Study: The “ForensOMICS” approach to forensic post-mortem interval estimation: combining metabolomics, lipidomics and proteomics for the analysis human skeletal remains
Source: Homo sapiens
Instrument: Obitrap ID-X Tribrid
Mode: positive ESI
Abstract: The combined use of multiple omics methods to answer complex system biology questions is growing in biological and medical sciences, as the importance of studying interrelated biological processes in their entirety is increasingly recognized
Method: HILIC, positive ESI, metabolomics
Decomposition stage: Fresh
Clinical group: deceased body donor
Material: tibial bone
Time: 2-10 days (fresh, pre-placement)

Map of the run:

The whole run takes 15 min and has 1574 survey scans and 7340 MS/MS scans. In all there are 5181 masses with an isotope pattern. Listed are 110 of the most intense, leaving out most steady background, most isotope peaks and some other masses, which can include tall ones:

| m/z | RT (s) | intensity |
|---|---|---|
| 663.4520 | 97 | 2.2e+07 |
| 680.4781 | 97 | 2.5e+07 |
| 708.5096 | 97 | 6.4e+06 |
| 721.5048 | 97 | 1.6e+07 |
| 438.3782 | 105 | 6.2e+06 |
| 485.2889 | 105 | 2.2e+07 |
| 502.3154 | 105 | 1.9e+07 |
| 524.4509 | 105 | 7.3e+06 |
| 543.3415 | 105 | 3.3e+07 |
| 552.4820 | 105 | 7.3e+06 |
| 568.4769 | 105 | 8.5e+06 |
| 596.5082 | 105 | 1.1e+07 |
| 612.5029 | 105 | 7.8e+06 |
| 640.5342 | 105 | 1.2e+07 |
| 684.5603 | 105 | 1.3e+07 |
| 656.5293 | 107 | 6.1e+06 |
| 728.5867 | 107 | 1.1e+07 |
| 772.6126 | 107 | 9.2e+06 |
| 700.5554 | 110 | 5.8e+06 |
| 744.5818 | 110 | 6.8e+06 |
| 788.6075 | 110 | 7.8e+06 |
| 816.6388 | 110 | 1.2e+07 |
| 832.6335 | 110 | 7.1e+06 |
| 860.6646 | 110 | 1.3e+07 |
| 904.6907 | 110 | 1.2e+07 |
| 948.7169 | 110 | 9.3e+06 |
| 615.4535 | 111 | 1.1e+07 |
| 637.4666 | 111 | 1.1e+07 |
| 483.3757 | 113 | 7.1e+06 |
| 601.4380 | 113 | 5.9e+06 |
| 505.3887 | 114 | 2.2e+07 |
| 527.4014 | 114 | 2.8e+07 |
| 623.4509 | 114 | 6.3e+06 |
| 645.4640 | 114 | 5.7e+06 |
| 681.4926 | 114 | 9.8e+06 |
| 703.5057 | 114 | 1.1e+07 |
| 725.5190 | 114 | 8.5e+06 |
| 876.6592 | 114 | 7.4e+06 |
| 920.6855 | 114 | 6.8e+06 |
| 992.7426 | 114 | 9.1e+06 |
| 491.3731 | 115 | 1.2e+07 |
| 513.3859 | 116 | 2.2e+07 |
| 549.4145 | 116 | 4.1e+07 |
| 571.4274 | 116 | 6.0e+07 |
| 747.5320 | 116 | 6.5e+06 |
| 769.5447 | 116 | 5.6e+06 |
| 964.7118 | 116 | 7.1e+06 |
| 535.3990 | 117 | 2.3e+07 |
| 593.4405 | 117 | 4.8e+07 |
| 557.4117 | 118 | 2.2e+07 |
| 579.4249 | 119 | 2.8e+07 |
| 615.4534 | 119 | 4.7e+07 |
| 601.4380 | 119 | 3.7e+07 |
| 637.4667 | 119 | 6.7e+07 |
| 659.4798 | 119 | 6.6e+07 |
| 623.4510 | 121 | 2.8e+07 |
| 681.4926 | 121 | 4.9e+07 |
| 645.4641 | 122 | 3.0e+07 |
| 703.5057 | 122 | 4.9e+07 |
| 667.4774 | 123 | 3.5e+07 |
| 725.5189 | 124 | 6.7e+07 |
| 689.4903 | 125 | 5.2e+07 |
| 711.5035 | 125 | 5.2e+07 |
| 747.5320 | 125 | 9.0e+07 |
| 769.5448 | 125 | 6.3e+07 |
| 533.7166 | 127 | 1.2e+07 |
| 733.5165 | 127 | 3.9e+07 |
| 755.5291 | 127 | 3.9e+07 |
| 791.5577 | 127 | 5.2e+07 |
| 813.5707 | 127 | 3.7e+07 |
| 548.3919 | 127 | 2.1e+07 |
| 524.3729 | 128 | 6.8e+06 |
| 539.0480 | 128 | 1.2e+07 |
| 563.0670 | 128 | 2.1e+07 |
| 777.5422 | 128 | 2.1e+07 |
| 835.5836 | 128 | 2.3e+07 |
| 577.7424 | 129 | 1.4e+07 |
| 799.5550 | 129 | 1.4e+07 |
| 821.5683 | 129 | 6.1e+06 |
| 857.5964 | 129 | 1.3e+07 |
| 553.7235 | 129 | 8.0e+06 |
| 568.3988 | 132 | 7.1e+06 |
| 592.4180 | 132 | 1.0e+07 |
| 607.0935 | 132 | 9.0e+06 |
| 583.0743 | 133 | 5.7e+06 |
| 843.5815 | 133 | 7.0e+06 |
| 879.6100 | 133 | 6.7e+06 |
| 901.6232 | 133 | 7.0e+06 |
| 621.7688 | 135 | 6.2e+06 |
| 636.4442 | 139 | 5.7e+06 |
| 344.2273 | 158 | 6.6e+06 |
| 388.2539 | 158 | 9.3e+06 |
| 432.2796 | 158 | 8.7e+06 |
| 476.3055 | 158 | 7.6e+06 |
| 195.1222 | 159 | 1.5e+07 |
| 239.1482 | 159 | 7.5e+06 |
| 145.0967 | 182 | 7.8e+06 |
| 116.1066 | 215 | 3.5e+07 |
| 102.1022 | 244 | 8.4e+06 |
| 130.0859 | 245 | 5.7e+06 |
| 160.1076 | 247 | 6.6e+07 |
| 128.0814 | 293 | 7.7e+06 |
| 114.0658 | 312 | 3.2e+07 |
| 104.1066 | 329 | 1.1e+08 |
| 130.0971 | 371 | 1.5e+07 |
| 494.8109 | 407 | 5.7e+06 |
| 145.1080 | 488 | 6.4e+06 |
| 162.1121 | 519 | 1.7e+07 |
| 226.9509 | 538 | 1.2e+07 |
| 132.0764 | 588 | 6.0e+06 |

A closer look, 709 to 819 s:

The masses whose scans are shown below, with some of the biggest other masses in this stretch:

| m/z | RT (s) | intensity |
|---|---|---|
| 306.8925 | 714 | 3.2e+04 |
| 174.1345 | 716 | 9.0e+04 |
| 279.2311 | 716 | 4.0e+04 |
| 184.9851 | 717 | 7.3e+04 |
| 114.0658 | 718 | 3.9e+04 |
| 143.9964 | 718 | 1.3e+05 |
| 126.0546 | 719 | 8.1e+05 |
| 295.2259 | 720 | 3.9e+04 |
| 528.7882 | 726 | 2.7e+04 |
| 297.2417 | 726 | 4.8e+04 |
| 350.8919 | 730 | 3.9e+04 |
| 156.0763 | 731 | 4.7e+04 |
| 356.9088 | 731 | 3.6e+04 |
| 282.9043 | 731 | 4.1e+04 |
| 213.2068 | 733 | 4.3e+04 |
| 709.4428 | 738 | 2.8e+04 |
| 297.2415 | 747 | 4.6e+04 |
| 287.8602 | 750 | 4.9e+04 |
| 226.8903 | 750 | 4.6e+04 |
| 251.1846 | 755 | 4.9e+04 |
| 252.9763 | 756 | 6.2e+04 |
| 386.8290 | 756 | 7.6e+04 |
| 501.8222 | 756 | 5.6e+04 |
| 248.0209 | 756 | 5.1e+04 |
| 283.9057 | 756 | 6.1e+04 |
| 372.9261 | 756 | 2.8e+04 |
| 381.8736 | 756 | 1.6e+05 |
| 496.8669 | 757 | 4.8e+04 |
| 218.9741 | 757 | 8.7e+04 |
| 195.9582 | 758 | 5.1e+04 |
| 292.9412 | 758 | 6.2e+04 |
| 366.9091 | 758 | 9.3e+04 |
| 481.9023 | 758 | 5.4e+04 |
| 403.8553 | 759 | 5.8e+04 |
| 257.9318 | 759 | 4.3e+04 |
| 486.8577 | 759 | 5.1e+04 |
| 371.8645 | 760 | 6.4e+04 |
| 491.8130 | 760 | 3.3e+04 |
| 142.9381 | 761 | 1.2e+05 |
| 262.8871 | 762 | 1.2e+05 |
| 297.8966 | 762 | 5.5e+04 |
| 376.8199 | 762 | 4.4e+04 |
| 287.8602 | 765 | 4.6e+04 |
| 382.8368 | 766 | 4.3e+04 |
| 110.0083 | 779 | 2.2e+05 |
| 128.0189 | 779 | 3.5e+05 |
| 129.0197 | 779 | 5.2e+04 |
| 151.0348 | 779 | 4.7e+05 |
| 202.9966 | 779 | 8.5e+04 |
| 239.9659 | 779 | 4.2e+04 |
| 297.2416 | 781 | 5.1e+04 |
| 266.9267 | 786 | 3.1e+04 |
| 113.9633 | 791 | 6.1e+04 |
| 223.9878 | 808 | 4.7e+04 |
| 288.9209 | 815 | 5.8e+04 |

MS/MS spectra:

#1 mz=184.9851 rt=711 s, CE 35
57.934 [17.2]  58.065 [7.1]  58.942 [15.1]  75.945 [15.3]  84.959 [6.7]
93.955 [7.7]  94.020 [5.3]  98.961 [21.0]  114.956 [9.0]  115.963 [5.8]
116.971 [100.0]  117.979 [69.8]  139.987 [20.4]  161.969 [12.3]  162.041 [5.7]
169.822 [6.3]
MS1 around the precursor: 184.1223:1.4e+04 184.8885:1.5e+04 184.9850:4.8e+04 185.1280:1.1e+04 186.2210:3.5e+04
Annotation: Reads as inorganic or metal-containing ion. Estimated probability 0.80.

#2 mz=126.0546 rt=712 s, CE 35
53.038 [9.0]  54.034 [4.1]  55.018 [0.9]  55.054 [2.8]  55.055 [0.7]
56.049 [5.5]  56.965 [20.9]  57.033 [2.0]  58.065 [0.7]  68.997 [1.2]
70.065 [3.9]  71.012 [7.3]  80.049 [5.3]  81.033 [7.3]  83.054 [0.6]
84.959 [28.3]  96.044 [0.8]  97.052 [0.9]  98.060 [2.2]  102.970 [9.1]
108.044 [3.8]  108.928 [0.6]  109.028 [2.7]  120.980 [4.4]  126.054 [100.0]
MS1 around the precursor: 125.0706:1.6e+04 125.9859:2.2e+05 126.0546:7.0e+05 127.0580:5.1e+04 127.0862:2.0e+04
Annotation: Likely formula C6H7NO2 ([M+H]+, ion C6H8NO2+).

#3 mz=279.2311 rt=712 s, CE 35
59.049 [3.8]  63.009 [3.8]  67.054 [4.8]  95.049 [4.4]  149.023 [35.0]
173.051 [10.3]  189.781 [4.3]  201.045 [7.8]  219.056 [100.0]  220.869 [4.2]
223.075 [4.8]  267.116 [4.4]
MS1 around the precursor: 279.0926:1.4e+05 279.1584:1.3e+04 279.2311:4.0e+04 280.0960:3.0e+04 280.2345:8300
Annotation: The ion is C18H31O2+. A better scan would help confirm this. The spectrum may be mixed.

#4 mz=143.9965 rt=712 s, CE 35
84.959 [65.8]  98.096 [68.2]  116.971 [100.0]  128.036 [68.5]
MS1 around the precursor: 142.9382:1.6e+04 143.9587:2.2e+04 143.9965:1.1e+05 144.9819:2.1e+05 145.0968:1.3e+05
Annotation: Reads as inorganic or metal-containing ion. A better scan would help confirm this. Estimated probability 0.78.

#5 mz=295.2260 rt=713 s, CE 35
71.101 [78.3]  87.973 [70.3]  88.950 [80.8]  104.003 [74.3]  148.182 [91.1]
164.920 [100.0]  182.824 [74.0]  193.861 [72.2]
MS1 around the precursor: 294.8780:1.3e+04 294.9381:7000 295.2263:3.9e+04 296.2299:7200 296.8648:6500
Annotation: The ion is C18H31O3+. A better scan would help confirm this. Some main peaks are unassigned, so the spectrum may be mixed.

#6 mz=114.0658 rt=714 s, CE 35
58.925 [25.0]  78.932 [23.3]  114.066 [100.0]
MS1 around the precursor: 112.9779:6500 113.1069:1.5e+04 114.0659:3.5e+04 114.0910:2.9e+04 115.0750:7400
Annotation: Best ion formula, uncertain: C4H8N3O+. A better scan would help confirm this.

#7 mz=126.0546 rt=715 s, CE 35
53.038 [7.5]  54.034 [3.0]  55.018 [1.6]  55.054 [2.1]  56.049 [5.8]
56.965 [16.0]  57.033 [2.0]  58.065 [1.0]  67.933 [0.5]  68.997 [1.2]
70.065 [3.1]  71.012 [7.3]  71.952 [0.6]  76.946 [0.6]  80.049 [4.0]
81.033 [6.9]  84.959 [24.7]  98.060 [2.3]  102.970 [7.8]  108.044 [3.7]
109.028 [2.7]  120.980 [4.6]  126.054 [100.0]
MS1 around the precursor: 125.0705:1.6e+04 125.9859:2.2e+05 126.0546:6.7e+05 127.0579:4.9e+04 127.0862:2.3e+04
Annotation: Likely formula C6H7NO2 ([M+H]+, ion C6H8NO2+).

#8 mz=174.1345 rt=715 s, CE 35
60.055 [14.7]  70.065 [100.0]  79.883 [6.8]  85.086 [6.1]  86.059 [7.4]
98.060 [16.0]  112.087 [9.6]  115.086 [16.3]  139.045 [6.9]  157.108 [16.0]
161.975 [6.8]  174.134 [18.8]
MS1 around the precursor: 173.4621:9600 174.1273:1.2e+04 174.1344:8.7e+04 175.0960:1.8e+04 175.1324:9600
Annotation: Likely formula C6H15N5O ([M+H]+, ion C6H16N5O+). Estimated probability 0.97.
Peaks: m/z 70.065 C4H8N+; m/z 86.059 C4H8NO+ (C2H8N4 lost); m/z 112.087 C5H10N3+ (CH6N2O lost); m/z 115.086 C5H11N2O+ (CH5N3 lost); m/z 157.108 C6H13N4O+ (NH3 lost); m/z 174.134 C6H16N5O+ (precursor)
Structure candidates for C6H15N5O [M+H]+, most likely first: 2-amino-5-carbamimidamidopentanimidic acid, N=C(N)NCCCC(N)C(N)=O, p=44%; something else, p=56%

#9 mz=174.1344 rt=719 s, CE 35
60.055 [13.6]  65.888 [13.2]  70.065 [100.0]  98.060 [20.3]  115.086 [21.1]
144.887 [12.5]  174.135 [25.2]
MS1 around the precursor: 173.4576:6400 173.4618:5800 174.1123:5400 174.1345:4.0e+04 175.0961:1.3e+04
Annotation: Likely formula C6H15N5O ([M+H]+, ion C6H16N5O+). Estimated probability 0.96.
Peaks: m/z 70.065 C4H8N+; m/z 115.086 C5H11N2O+ (CH5N3 lost); m/z 174.135 C6H16N5O+ (precursor)
Structure candidates for C6H15N5O [M+H]+, most likely first: 2-amino-5-carbamimidamidopentanimidic acid, N=C(N)NCCCC(N)C(N)=O, p=44%; something else, p=56%

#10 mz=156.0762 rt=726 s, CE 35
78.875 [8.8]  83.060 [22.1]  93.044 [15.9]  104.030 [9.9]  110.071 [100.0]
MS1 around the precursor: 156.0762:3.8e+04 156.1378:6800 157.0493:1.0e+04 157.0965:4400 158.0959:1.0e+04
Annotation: The ion is C6H10N3O2+. Estimated probability 1.00.
Peaks: m/z 83.060 C4H7N2+ (C2H3NO2 lost); m/z 93.044 C5H5N2+ (CH5NO2 lost); m/z 110.071 C5H8N3+ (CH2O2 lost)
Structure candidates for C6H9N3O2 [M+H]+, most likely first: histidine, NC(Cc1c[nH]cn1)C(=O)O, p=16%; something else, p=84%

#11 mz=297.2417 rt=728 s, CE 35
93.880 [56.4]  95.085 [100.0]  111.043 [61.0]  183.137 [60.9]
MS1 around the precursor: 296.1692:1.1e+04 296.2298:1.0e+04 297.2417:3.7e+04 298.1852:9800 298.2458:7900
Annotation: The ion is C18H33O3+. Estimated probability 0.92.
Peaks: m/z 95.085 C7H11+; m/z 111.043 C6H7O2+; m/z 183.137 C11H19O2+

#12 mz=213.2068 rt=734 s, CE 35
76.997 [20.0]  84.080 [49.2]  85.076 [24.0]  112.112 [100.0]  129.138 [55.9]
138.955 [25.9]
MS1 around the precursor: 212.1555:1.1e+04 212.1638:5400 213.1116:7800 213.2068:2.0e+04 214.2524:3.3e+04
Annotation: The ion is C11H25N4+. Estimated probability 0.99.
Peaks: m/z 84.080 C5H10N+; m/z 85.076 C4H9N2+; m/z 112.112 C7H14N+; m/z 129.138 C7H17N2+ (C4H8N2 lost)

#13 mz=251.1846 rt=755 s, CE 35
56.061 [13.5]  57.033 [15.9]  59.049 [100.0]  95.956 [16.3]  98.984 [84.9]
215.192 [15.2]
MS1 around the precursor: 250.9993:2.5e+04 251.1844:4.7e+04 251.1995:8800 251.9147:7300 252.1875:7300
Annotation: Likely formula C12H26O5 ([M+H]+, ion C12H27O5+). Estimated probability 0.93. Likely class: Organooxygen compounds.
Peaks: m/z 57.033 C3H5O+; m/z 59.049 C3H7O+
Structure candidates for C12H26O5 [M+H]+, most likely first: Tetrapropylene glycol, CC(O)COC(C)COC(C)COC(C)CO, p=46%; 3-[3-[3-(3-hydroxypropoxy)propoxy]propoxy]propan-1-ol, OCCCOCCCOCCCOCCCO, p=10%; CC(O)COCC(C)OC(C)COCC(C)O, p=6%; CC(O)COC(C)COCC(C)OCC(C)O, p=6%; 1-[2-[2-(2-hydroxypropoxy)propoxy]propoxy]propan-2-ol, CC(O)COCC(C)OCC(C)OCC(C)O, p=6%; something else, p=26%

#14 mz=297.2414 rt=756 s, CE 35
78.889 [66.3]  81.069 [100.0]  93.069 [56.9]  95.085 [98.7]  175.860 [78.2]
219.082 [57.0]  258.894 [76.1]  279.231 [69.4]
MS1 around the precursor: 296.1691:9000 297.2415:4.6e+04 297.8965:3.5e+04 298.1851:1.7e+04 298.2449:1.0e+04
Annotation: The ion is C18H33O3+. Estimated probability 0.93.
Peaks: m/z 81.069 C6H9+; m/z 93.069 C7H9+; m/z 95.085 C7H11+; m/z 279.231 C18H31O2+ (H2O lost)

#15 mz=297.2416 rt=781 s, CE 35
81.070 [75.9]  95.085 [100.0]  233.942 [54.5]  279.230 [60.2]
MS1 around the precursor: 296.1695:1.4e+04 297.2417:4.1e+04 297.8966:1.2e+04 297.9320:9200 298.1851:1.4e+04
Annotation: The ion is C18H33O3+. Estimated probability 1.00.
Peaks: m/z 81.070 C6H9+; m/z 95.085 C7H11+; m/z 279.230 C18H31O2+ (H2O lost)

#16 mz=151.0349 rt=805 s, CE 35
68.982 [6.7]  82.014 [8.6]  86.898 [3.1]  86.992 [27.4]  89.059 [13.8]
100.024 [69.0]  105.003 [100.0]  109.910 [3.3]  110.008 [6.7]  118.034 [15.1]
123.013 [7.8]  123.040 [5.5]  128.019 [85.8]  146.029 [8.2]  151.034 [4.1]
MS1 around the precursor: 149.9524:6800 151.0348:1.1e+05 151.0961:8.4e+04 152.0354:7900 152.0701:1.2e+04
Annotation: Probably not a sample metabolite as such: magnesium adduct ion, MgC5H7N2O2+. Estimated probability 0.79.

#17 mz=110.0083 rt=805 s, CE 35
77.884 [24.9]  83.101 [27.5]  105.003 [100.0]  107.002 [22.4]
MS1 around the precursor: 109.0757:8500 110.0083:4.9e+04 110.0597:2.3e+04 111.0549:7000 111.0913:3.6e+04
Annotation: Probably not a sample metabolite as such: magnesium adduct ion, MgC3H4NO2+. A better scan would help confirm this. Estimated probability 0.94.

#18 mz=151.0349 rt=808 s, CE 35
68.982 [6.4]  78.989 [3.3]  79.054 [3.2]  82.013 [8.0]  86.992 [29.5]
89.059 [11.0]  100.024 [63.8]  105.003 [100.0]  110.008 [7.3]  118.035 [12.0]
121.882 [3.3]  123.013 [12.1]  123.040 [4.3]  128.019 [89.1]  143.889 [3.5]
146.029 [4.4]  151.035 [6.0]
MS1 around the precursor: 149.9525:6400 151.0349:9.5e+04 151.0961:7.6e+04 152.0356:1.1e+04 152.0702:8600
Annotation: Probably not a sample metabolite as such: magnesium adduct ion, MgC5H7N2O2+. Estimated probability 0.79.

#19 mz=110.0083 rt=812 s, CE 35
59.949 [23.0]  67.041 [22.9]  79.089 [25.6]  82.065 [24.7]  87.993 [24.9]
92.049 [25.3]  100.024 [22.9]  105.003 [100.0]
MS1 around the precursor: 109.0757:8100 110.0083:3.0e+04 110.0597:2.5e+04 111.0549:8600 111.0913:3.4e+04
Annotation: Probably not a sample metabolite as such: magnesium adduct ion, MgC3H4NO2+. A better scan would help confirm this. Estimated probability 0.94.

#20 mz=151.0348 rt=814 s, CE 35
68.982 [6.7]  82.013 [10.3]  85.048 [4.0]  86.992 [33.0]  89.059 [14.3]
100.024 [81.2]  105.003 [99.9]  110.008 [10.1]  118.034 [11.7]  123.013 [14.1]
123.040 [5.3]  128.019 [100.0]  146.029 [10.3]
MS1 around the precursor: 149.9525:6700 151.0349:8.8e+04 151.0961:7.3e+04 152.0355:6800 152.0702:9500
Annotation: Probably not a sample metabolite as such: magnesium adduct ion, MgC5H7N2O2+. Estimated probability 0.79.

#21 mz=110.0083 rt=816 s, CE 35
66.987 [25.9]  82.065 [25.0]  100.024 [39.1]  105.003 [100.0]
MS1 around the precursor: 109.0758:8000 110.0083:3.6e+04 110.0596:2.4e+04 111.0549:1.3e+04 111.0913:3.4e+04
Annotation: Probably not a sample metabolite as such: magnesium adduct ion, MgC3H4NO2+. Estimated probability 0.60.

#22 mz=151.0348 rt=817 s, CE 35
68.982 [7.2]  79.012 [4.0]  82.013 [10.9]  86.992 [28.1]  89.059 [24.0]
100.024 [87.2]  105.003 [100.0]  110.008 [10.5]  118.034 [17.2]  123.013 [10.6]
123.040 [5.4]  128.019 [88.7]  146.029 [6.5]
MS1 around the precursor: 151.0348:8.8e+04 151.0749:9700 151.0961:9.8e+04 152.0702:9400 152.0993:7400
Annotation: Probably not a sample metabolite as such: magnesium adduct ion, MgC5H7N2O2+. Estimated probability 0.79. The spectrum may be mixed.

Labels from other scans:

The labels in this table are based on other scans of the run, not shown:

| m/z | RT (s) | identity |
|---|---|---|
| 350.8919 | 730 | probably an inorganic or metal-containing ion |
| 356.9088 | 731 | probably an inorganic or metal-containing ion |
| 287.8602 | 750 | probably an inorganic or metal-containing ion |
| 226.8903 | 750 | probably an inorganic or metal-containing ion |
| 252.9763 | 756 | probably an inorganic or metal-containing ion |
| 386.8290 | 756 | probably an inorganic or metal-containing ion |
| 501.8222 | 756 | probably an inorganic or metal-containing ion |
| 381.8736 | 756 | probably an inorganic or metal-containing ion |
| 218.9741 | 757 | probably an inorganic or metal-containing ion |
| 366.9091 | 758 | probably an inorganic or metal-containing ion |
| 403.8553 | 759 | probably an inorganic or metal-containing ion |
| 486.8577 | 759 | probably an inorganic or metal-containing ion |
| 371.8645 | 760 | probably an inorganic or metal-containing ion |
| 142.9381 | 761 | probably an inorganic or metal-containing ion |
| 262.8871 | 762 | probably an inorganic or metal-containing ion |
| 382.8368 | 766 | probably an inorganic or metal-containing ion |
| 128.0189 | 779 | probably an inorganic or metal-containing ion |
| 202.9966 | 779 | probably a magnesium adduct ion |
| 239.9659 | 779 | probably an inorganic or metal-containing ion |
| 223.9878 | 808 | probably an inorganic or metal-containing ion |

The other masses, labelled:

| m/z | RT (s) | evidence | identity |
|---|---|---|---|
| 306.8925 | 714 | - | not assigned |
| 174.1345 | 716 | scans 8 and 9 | probably C6H15N5O [M+H]+ |
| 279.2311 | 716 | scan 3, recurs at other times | probably C18H31O2+ (the spectrum may be mixed) (perhaps background, or a peak's tail) |
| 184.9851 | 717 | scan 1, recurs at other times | probably an inorganic or metal-containing ion (perhaps background, or a peak's tail) |
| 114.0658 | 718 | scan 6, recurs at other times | tentatively C4H8N3O+ (perhaps background, or a peak's tail) |
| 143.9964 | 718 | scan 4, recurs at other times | probably an inorganic or metal-containing ion (perhaps background, or a peak's tail) |
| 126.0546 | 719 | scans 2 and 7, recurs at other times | probably C6H7NO2 [M+H]+ (perhaps background, or a peak's tail) |
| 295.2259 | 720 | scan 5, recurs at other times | probably C18H31O3+ (the spectrum may be mixed) (perhaps background, or a peak's tail) |
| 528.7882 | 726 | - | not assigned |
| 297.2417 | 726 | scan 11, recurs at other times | C18H33O3+ (perhaps background, or a peak's tail) |
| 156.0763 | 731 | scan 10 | C6H10N3O2+ |
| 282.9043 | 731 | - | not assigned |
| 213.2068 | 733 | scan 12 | C11H25N4+ |
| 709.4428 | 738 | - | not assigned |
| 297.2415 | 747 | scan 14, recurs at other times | C18H33O3+ (perhaps background, or a peak's tail) |
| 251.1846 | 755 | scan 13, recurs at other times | probably C12H26O5 [M+H]+ (perhaps background, or a peak's tail) |
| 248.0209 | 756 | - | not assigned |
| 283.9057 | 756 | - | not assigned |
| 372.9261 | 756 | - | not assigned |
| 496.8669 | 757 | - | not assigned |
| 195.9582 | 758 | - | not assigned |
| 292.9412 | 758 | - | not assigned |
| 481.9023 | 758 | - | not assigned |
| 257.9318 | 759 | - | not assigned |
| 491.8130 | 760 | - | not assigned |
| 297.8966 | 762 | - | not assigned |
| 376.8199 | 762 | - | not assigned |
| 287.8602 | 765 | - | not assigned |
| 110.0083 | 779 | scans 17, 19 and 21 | probably a magnesium adduct ion |
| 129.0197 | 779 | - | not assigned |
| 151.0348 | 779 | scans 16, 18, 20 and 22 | probably a magnesium adduct ion |
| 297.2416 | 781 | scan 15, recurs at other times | C18H33O3+ (perhaps background, or a peak's tail) |
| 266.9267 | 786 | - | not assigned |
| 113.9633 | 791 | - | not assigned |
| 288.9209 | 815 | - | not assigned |